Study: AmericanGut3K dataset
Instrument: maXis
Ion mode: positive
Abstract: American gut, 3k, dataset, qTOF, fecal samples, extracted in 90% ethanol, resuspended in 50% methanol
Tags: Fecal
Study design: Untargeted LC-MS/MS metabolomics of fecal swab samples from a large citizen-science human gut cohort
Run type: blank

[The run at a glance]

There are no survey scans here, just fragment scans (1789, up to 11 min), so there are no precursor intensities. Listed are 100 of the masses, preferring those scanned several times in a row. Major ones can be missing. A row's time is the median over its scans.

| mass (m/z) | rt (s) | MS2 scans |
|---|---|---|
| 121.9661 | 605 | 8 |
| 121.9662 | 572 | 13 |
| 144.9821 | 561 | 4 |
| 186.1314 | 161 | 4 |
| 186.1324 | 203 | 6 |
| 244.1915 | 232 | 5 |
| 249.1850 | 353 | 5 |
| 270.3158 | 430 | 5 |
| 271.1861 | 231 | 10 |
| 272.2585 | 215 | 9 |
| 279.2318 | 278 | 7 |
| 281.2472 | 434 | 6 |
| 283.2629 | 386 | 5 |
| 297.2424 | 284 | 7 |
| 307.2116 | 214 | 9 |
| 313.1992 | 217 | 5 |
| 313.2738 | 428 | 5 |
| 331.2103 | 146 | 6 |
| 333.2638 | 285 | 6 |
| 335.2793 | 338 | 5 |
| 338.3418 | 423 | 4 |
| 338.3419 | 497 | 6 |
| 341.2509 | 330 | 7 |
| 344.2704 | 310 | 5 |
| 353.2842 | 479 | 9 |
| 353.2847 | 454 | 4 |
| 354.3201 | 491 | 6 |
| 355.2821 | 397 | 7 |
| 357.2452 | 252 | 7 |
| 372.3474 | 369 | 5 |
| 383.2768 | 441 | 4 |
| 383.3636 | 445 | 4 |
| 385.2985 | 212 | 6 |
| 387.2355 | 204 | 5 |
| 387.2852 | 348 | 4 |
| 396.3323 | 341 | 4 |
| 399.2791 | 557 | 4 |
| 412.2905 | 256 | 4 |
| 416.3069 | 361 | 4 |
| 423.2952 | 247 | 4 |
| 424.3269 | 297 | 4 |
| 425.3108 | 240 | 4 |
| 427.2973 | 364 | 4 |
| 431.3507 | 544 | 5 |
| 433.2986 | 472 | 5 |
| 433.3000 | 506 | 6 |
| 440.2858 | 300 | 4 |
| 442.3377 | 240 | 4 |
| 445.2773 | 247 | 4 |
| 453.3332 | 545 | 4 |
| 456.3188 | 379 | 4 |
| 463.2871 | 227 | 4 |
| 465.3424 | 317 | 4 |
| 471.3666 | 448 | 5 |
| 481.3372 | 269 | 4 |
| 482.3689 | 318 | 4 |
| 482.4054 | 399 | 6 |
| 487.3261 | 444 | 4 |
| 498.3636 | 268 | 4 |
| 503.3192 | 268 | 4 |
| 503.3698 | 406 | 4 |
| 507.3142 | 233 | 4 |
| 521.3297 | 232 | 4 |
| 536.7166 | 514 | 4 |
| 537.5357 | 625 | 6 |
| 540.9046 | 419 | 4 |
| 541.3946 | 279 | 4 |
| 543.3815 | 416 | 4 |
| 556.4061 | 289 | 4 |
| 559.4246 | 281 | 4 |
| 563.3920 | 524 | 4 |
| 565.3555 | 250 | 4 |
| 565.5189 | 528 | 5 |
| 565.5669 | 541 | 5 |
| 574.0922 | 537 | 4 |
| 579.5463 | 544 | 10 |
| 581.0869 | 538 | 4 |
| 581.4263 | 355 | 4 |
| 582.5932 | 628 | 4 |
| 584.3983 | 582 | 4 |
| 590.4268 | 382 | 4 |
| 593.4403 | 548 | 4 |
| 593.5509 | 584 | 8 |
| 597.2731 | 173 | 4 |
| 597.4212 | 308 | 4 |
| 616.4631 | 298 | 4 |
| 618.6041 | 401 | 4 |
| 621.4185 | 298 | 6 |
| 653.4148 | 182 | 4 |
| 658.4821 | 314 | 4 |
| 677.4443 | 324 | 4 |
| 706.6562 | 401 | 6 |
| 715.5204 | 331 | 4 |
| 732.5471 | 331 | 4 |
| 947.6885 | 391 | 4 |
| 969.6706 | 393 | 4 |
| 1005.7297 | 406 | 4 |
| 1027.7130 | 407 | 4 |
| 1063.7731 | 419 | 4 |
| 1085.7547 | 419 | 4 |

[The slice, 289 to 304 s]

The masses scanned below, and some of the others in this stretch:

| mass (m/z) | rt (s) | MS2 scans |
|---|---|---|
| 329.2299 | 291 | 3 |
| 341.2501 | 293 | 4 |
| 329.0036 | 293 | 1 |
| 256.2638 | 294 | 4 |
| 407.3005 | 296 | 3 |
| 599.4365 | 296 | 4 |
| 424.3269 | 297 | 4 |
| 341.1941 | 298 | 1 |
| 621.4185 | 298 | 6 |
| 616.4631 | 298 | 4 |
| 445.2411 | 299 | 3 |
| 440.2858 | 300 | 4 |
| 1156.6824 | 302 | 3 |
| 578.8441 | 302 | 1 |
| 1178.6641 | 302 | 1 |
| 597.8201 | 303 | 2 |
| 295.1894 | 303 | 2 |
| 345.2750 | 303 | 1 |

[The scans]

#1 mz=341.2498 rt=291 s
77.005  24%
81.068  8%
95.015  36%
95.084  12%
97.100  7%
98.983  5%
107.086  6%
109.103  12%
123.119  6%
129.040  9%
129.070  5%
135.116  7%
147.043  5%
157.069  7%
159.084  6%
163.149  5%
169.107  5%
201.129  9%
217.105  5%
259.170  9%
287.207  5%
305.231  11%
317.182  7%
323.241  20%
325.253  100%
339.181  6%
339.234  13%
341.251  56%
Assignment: Tentative composition C20H37O2S+. A better scan would help confirm this.

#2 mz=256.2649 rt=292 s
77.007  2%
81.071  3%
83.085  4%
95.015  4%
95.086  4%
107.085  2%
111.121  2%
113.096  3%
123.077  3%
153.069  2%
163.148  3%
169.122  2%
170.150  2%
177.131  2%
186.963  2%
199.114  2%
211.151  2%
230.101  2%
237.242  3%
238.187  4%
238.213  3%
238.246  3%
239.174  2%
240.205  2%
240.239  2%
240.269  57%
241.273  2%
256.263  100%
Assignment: Tentative composition C16H34NO+. A better scan would help confirm this.

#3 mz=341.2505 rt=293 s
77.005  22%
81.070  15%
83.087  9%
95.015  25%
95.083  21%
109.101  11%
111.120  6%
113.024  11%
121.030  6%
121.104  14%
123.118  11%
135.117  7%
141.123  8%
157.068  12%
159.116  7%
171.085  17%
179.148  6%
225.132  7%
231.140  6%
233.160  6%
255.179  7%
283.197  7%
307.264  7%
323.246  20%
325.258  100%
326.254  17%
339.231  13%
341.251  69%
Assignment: Tentative composition C20H37O2S+. A better scan would help confirm this.

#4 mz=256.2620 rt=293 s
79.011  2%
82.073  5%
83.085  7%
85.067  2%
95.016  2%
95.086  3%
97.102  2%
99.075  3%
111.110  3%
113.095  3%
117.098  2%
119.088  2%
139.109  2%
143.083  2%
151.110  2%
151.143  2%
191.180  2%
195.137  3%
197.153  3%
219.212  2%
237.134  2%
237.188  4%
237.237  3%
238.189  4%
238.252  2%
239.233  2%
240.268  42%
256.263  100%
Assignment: Tentative composition C16H34NO+. A better scan would help confirm this.

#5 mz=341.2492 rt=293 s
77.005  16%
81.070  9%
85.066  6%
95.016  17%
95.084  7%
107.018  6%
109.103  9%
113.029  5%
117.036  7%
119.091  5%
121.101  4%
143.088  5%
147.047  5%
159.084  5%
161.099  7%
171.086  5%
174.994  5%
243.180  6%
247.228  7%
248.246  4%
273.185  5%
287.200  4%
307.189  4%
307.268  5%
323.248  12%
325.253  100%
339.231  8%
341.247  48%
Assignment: Tentative composition C20H37O2S+. A better scan would help confirm this.

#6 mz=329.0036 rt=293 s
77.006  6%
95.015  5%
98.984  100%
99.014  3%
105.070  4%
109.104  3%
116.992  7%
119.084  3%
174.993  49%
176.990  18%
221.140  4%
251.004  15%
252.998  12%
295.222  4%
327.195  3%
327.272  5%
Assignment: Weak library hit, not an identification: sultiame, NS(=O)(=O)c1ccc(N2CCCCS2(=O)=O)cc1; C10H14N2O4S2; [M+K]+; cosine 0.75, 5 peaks. No formula scored well.

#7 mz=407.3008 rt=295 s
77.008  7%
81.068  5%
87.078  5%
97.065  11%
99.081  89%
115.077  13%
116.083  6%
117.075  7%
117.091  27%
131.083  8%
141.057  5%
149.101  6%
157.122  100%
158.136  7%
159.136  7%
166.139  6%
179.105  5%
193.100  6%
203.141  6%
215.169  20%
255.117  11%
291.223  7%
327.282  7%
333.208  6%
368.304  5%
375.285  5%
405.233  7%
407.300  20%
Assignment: Tentative composition C21H43O7+. Likely class: Organooxygen compounds.
Possible structures (probability): 21% PPG (7), CC(O)COC(C)COC(C)COC(C)COC(C)COC(C)COC(C)CO as [M+H-H2O]+ | 10% C=CCOCC(C)OCC(C)OCC(C)OCC(C)OCC(C)OCC(C)O as [M+H]+ | 69% not listed
Peaks: 407.300 C21H43O7+ precursor | 157.122 C9H17O2+ | 117.091 C6H13O2+ | 99.081 C6H11O+ | 97.065 C6H9O+

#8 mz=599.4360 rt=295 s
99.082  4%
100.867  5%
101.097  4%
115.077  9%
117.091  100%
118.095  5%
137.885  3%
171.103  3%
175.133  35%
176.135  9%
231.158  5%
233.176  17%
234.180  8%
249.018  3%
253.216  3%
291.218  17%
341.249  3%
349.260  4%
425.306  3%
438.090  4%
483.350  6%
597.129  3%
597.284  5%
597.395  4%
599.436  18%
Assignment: Likely PPG (10), CC(O)COC(C)COC(C)COC(C)COC(C)COC(C)COC(C)COC(C)COC(C)COC(C)CO or a close isomer (C30H62O11, [M+H]+). A better scan would help confirm this.
Possible structures for C30H62O11 [M+H]+ (probability): 47% PPG (10), CC(O)COC(C)COC(C)COC(C)COC(C)COC(C)COC(C)COC(C)COC(C)COC(C)CO | 17% CC(O)COC(C)COC(C)COC(C)COC(C)COCC(C)OCC(C)OCC(C)OCC(C)OCC(C)O | 36% not listed
Peaks: 599.436 C30H63O11+ precursor | 483.350 C24H51O9+ | 233.176 C12H25O4+ | 231.158 C12H23O4+ | 175.133 C9H19O3+ | 117.091 C6H13O2+

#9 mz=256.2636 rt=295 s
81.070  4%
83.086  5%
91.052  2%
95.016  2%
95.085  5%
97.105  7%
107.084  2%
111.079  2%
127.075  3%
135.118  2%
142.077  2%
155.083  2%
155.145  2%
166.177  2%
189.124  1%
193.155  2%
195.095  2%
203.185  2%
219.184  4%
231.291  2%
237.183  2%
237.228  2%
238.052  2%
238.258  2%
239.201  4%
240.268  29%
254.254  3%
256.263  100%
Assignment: Tentative composition C16H34NO+.

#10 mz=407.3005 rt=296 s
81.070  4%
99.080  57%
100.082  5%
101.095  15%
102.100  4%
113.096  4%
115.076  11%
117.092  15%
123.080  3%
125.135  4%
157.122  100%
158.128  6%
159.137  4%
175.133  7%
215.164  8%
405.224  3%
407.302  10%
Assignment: C21H43O7+; most likely C21H42O7 as [M+H]+. No structure assigned. Likely class: Organooxygen compounds.
Possible structures for C21H42O7 [M+H]+ (probability): 45% C=CCOCC(C)OCC(C)OCC(C)OCC(C)OCC(C)OCC(C)O | 55% not listed
Peaks: 407.302 C21H43O7+ precursor | 215.164 C12H23O3+ | 175.133 C9H19O3+ | 157.122 C9H17O2+ | 115.076 C6H11O2+ | 113.096 C7H13O+ | 101.095 C6H13O+ | 99.080 C6H11O+

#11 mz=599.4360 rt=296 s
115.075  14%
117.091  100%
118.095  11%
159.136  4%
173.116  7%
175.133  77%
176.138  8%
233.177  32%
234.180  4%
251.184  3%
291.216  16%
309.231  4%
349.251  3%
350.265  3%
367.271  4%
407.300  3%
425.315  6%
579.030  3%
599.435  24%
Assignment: [M+H]+ of C30H62O11: PPG (10), CC(O)COC(C)COC(C)COC(C)COC(C)COC(C)COC(C)COC(C)COC(C)COC(C)CO, or an isomer much like it. Likely class: Organooxygen compounds.
Possible structures for C30H62O11 [M+H]+ (probability): 43% PPG (10), CC(O)COC(C)COC(C)COC(C)COC(C)COC(C)COC(C)COC(C)COC(C)COC(C)CO | 13% CC(O)COC(C)COC(C)COC(C)COC(C)COCC(C)OCC(C)OCC(C)OCC(C)OCC(C)O | 44% not listed
Peaks: 599.435 C30H63O11+ precursor | 291.216 C15H31O5+ | 175.133 C9H19O3+ | 173.116 C9H17O3+ | 117.091 C6H13O2+ | 115.075 C6H11O2+

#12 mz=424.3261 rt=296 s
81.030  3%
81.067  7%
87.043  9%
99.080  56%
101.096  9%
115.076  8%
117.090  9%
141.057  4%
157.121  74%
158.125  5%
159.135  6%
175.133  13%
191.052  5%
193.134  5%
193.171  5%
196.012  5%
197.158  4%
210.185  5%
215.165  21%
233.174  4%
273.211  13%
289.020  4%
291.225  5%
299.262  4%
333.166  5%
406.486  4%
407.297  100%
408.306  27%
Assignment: Comes out with scan 10, and together they fit one molecule, C21H42O7, as [M+H]+ there and [M+NH4]+ here. The ion is then C21H46NO7+.
Peaks: 407.297 C21H43O7+ (loss of NH3) | 233.174 C12H25O4+ | 215.165 C15H21N+• | 210.185 C13H24NO+ | 175.133 C9H19O3+ | 157.121 C9H17O2+ | 117.090 C6H13O2+ | 115.076 C6H11O2+ | 101.096 C6H13O+ | 99.080 C6H11O+ | 87.043 C4H7O2+

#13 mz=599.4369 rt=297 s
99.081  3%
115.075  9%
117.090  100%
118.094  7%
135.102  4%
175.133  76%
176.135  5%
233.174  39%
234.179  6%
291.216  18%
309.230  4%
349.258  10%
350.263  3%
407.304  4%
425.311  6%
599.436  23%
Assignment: [M+H]+ of C30H62O11: PPG (10), CC(O)COC(C)COC(C)COC(C)COC(C)COC(C)COC(C)COC(C)COC(C)COC(C)CO, or an isomer much like it. Likely class: Organooxygen compounds.
Possible structures for C30H62O11 [M+H]+ (probability): 44% PPG (10), CC(O)COC(C)COC(C)COC(C)COC(C)COC(C)COC(C)COC(C)COC(C)COC(C)CO | 13% CC(O)COC(C)COC(C)COC(C)COC(C)COCC(C)OCC(C)OCC(C)OCC(C)OCC(C)O | 43% not listed
Peaks: 599.436 C30H63O11+ precursor | 425.311 C21H45O8+ | 349.258 C18H37O6+ | 291.216 C15H31O5+ | 233.174 C12H25O4+ | 175.133 C9H19O3+ | 117.090 C6H13O2+ | 115.075 C6H11O2+

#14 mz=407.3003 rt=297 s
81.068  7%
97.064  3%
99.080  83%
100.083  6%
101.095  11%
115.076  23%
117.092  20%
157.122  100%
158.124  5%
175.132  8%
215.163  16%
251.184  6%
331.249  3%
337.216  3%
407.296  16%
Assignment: C21H43O7+; most likely C21H42O7 as [M+H]+. No structure assigned. Likely class: Organooxygen compounds.
Possible structures for C21H42O7 [M+H]+ (probability): 45% C=CCOCC(C)OCC(C)OCC(C)OCC(C)OCC(C)OCC(C)O | 55% not listed
Peaks: 407.296 C21H43O7+ precursor | 251.184 C12H27O5+ | 215.163 C12H23O3+ | 175.132 C9H19O3+ | 157.122 C9H17O2+ | 117.092 C6H13O2+ | 101.095 C6H13O+ | 99.080 C6H11O+

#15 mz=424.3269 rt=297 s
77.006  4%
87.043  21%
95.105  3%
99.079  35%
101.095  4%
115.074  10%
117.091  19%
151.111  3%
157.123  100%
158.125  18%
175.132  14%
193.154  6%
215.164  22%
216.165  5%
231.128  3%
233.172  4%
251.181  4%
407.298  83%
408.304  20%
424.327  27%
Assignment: Comes out with scan 10, and together they fit one molecule, C21H42O7, as [M+H]+ there and [M+NH4]+ here. The ion is then C21H46NO7+.
Possible structures for C21H42O7 [M+NH4]+ (probability): 48% C=CCOCC(C)OCC(C)OCC(C)OCC(C)OCC(C)OCC(C)O | 3% 1,5,9,13,17,21,25-heptaoxacyclooctacosane, C1COCCCOCCCOCCCOCCCOCCCOCCCOC1 | 49% not listed
Peaks: 424.327 C21H46NO7+ precursor | 407.298 C21H43O7+ (loss of NH3) | 215.164 C12H23O3+ | 175.132 C9H19O3+ | 157.123 C9H17O2+ | 117.091 C6H13O2+ | 101.095 C6H13O+ | 99.079 C6H11O+

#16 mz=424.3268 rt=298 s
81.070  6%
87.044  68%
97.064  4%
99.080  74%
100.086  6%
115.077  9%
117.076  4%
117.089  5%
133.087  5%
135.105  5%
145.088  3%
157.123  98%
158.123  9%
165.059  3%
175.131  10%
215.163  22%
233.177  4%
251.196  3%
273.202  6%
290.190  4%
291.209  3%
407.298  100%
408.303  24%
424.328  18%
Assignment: Elutes with scan 10, and together they fit one molecule, C21H42O7, as [M+H]+ there and [M+NH4]+ here. The ion is then C21H46NO7+.
Possible structures for C21H42O7 [M+NH4]+ (probability): 48% C=CCOCC(C)OCC(C)OCC(C)OCC(C)OCC(C)OCC(C)O | 3% 1,5,9,13,17,21,25-heptaoxacyclooctacosane, C1COCCCOCCCOCCCOCCCOCCCOCCCOC1 | 49% not listed
Peaks: 424.328 C21H46NO7+ precursor | 407.298 C21H43O7+ (loss of NH3) | 215.163 C12H23O3+ | 157.123 C9H17O2+ | 99.080 C6H11O+ | 97.064 C6H9O+ | 87.044 C4H7O2+ | 81.070 C6H9+

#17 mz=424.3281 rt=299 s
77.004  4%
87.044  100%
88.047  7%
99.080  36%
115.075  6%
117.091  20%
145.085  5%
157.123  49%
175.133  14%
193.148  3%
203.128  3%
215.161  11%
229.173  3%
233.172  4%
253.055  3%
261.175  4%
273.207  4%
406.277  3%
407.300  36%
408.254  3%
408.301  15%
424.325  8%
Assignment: Comes out with scan 10, and the two masses fit one molecule, C21H42O7, as [M+H]+ there and [M+NH4]+ here. The ion is then C21H46NO7+.
Peaks: 424.325 C21H46NO7+ precursor | 407.300 C21H43O7+ (loss of NH3) | 175.133 C9H19O3+ | 157.123 C9H17O2+ | 145.085 C7H13O3+ | 117.091 C6H13O2+ | 115.075 C6H11O2+ | 99.080 C6H11O+ | 87.044 C4H7O2+

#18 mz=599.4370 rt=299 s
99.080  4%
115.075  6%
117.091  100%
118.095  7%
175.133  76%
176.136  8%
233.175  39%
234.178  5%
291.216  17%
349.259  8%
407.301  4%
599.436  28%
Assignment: [M+H]+ of C30H62O11: PPG (10), CC(O)COC(C)COC(C)COC(C)COC(C)COC(C)COC(C)COC(C)COC(C)COC(C)CO, or an isomer much like it. Likely class: Organooxygen compounds.
Possible structures for C30H62O11 [M+H]+ (probability): 44% PPG (10), CC(O)COC(C)COC(C)COC(C)COC(C)COC(C)COC(C)COC(C)COC(C)COC(C)CO | 13% CC(O)COC(C)COC(C)COC(C)COC(C)COCC(C)OCC(C)OCC(C)OCC(C)OCC(C)O | 43% not listed
Peaks: 599.436 C30H63O11+ precursor | 349.259 C18H37O6+ | 291.216 C15H31O5+ | 233.175 C12H25O4+ | 175.133 C9H19O3+ | 117.091 C6H13O2+ | 115.075 C6H11O2+ | 99.080 C6H11O+

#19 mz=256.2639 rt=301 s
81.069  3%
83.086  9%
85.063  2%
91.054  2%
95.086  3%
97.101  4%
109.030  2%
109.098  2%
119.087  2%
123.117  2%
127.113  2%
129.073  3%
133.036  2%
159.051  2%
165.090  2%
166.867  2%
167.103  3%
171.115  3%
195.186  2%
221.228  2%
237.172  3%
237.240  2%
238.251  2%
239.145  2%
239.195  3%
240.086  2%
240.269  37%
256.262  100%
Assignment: Tentative composition C16H34NO+.

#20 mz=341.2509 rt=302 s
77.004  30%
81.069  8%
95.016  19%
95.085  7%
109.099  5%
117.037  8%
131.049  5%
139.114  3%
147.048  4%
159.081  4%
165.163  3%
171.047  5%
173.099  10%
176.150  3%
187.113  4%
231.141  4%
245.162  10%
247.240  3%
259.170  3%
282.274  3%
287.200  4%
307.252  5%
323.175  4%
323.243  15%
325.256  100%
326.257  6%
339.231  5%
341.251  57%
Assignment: C20H37O2S+; most likely C20H36O2S as [M+H]+. No structure assigned.

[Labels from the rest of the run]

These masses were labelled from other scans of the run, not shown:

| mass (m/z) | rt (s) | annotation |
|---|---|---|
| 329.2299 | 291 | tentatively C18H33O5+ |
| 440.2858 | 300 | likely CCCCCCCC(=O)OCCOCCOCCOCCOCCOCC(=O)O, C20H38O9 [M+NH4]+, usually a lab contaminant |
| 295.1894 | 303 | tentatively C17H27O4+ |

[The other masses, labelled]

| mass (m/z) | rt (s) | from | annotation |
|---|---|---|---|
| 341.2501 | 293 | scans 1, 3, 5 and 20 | probably C20H36O2S [M+H]+ |
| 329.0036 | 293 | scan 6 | not assigned |
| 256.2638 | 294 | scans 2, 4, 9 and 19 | tentatively C16H34NO+ |
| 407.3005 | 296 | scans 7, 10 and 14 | probably C21H42O7 [M+H]+ |
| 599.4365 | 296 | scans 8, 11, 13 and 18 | likely PPG (10) or an isomer, C30H62O11 [M+H]+, usually a lab contaminant |
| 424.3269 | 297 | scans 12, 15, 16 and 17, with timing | probably [M+NH4]+ of the molecule that gives 407.3005 (C21H42O7) |
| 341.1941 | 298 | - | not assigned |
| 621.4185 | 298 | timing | probably [M+Na]+ of the molecule that gives 599.4365 (likely PPG (10) or an isomer), usually a lab contaminant |
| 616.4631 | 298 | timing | probably [M+NH4]+ of the molecule that gives 599.4365 (likely PPG (10) or an isomer), usually a lab contaminant |
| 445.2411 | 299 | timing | probably [M+Na]+ of the molecule that gives 440.2858 (likely CCCCCCCC(=O)OCCOCCOCCOCCOCCOCC(=O)O), usually a lab contaminant |
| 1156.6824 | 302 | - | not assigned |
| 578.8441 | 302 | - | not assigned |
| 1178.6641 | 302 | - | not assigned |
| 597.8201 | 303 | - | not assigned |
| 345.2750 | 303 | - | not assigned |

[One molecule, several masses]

- At 296 s, 2 masses probably come from one molecule, C21H42O7: 407.3005 [M+H]+ and 424.3269 [M+NH4]+.
- At 296 s, 3 masses probably come from one molecule, likely PPG (10) or an isomer (C30H62O11), usually a lab contaminant: 599.4365 [M+H]+, 621.4185 [M+Na]+ and 616.4631 [M+NH4]+.
- At 300 s, 2 masses probably come from one molecule, likely CCCCCCCC(=O)OCCOCCOCCOCCOCCOCC(=O)O (C20H38O9), usually a lab contaminant: 440.2858 [M+NH4]+ and 445.2411 [M+Na]+.